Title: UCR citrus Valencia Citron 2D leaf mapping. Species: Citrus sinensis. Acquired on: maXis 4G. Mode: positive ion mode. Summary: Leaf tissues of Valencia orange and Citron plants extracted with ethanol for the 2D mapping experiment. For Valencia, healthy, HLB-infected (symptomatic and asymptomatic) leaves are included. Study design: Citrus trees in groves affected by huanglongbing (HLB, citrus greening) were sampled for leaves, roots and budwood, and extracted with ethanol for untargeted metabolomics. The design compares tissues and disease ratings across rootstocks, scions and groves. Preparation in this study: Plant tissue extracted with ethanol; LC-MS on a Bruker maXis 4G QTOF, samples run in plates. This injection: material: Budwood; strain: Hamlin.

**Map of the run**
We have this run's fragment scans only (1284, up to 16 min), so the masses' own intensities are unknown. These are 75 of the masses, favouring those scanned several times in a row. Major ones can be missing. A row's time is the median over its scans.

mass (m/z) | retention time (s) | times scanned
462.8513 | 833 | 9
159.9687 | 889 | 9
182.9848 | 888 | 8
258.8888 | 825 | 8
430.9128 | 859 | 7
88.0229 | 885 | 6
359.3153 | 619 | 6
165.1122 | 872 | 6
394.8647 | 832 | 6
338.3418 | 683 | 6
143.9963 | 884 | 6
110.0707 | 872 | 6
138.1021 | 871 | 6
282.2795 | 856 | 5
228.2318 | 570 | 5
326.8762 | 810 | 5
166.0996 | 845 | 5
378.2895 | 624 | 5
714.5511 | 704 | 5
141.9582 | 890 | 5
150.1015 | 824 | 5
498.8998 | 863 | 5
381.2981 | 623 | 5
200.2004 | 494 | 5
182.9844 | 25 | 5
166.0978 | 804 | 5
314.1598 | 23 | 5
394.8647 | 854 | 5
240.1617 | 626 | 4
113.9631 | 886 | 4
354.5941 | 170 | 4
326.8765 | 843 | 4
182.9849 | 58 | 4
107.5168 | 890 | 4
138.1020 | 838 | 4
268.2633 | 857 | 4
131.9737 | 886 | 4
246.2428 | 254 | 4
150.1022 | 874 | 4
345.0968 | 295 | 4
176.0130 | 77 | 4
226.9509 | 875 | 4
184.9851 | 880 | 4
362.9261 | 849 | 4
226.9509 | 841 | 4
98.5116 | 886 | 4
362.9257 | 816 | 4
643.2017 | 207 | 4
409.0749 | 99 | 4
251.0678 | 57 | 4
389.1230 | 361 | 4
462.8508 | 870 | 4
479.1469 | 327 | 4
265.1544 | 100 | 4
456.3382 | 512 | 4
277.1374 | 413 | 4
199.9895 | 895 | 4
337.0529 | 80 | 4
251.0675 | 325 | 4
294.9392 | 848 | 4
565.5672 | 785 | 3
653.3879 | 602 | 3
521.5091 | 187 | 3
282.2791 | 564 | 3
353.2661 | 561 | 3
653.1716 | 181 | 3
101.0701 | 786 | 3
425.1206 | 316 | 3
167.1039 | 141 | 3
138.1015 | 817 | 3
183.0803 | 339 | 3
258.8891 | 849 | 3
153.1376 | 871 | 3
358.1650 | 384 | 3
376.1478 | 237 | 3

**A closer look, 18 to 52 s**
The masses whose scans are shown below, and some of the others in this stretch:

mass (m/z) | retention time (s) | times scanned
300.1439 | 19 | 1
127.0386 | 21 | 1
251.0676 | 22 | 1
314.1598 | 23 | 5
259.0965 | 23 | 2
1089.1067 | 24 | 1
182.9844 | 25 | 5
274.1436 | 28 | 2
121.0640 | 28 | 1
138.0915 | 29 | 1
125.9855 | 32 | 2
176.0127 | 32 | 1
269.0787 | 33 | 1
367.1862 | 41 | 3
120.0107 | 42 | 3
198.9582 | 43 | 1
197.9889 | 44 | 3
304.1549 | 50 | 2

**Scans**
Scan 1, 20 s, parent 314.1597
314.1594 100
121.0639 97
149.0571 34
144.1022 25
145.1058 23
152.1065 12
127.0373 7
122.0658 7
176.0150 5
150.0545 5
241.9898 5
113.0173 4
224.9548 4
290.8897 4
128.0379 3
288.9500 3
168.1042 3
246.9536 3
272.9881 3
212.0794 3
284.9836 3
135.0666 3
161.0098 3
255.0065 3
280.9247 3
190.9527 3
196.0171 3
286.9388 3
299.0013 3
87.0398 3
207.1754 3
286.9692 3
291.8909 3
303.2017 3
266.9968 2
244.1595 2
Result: Tentative composition C15H24NO6+. This scan alone may not settle the call. (p = 0.77).
Fragment ions:
121.0639 = C8H9O+
144.1022 = C7H14NO2+
150.0545 = C8H8NO2+
152.1065 = C9H14NO+
314.1594 = precursor

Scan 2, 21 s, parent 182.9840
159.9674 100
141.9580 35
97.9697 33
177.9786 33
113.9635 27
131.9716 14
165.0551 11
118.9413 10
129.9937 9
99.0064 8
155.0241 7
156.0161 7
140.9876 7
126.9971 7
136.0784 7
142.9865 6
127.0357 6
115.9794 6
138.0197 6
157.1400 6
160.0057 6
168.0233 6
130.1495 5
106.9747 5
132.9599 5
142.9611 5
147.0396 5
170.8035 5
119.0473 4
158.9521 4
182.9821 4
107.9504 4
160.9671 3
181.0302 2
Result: Likely inorganic or metal-containing ion. (p = 0.80)

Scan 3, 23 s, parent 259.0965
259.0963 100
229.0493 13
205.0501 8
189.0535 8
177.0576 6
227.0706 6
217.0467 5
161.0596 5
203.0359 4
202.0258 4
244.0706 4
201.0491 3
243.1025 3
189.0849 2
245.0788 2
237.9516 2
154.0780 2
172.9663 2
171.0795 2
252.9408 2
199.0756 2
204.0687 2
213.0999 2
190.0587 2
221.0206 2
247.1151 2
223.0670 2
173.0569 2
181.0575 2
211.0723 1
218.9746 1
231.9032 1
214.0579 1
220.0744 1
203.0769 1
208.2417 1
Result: Tentative composition C15H15O4+.

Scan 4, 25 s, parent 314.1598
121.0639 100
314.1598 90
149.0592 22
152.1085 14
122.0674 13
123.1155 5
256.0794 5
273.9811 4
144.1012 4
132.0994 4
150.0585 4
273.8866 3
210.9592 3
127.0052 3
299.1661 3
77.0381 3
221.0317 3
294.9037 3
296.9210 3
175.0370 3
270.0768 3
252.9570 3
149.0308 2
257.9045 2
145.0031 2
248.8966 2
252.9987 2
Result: Tentative composition C15H24NO6+. This scan alone may not settle the call. (p = 0.77).
Fragment ions:
121.0639 = C8H9O+
123.1155 = C9H15+
144.1012 = C7H14NO2+
149.0592 = C9H9O2+
314.1598 = precursor

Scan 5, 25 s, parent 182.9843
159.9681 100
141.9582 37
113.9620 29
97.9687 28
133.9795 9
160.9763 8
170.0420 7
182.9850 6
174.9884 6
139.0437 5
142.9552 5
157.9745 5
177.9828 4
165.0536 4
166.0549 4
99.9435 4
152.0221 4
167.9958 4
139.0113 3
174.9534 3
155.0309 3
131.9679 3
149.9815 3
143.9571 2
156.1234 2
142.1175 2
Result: Likely inorganic or metal-containing ion. (p = 0.80)

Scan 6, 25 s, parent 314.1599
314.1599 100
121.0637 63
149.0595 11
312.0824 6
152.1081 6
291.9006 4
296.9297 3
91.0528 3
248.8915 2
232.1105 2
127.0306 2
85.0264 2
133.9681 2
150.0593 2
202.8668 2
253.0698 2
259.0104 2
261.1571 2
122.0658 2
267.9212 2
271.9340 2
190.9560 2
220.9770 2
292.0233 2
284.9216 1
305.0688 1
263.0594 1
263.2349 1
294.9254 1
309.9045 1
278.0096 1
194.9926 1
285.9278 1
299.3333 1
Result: Tentative composition C15H24NO6+. This scan alone may not settle the call. (p = 0.77).
Fragment ions:
91.0528 = C7H7+
121.0637 = C8H9O+
149.0595 = C9H9O2+
314.1599 = precursor

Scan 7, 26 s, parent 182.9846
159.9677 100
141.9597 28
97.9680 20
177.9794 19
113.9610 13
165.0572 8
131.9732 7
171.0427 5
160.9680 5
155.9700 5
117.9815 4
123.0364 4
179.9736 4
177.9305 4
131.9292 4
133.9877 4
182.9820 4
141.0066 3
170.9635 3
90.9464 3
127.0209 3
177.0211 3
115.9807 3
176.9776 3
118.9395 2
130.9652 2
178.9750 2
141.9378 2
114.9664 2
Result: Likely inorganic or metal-containing ion. (p = 0.80)

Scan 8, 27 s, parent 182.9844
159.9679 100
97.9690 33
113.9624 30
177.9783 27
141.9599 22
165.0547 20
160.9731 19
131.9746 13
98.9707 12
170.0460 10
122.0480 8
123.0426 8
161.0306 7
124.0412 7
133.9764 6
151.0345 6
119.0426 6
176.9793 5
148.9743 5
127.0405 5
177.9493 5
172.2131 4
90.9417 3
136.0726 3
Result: Likely inorganic or metal-containing ion. (p = 0.80)

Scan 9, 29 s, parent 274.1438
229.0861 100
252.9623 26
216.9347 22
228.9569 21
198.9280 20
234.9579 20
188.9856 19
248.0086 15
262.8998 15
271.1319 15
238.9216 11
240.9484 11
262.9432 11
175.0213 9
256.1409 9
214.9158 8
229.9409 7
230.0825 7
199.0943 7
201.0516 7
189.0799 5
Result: Tentative composition C16H20NO3+. This scan alone may not settle the call. Some main peaks are unassigned, so the spectrum may be mixed.

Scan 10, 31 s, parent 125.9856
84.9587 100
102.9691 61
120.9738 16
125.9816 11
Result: Probably not a sample metabolite as such: calcium adduct ion, CaC3H4NO2+. This scan alone may not settle the call. (p = 0.83)

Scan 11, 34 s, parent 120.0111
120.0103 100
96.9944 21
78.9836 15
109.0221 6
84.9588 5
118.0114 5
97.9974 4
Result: Tentative composition C3H6NO2S+. This scan alone may not settle the call.

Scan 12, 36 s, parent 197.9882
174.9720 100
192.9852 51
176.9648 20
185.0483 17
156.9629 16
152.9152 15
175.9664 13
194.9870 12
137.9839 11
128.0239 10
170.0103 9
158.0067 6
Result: Likely inorganic or metal-containing ion. (p = 0.65)

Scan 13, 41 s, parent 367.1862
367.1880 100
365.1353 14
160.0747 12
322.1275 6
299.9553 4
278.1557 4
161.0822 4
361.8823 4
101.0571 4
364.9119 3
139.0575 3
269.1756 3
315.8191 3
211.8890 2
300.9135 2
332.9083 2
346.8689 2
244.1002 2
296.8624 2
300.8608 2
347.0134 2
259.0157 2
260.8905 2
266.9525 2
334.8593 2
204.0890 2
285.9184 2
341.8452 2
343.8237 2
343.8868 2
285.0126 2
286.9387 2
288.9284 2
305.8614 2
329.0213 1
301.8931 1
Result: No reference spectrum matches. Formula: undetermined. Losses from the precursor: C2H7N to 322.1275.

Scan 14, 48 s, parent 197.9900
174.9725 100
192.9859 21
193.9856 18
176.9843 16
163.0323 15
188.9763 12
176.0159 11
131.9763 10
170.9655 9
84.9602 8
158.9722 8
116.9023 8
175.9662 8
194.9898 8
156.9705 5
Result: Likely inorganic or metal-containing ion. (p = 0.65)

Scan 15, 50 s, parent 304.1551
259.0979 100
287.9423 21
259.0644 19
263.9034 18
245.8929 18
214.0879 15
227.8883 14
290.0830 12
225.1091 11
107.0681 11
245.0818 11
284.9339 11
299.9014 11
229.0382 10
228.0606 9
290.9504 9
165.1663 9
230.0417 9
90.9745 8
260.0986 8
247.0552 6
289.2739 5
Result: Tentative composition C17H22NO4+. This scan alone may not settle the call. Some main peaks are unassigned, so the spectrum may be mixed.

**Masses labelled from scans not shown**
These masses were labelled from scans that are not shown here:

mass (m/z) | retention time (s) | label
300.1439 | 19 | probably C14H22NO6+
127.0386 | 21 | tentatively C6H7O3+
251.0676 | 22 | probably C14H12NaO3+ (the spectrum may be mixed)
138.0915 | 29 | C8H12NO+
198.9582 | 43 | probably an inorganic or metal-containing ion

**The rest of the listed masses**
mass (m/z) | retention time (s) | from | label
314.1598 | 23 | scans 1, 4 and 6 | tentatively C15H24NO6+
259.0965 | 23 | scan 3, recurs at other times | tentatively C15H15O4+ (perhaps background, or a peak's tail)
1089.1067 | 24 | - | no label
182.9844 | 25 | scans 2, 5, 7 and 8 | probably an inorganic or metal-containing ion
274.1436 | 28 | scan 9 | tentatively C16H20NO3+ (the spectrum may be mixed)
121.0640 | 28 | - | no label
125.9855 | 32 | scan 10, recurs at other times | probably a calcium adduct ion (perhaps background, or a peak's tail)
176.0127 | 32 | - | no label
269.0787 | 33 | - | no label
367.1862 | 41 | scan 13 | no label
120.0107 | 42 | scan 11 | tentatively C3H6NO2S+
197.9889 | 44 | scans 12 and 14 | probably an inorganic or metal-containing ion
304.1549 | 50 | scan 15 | tentatively C17H22NO4+ (the spectrum may be mixed)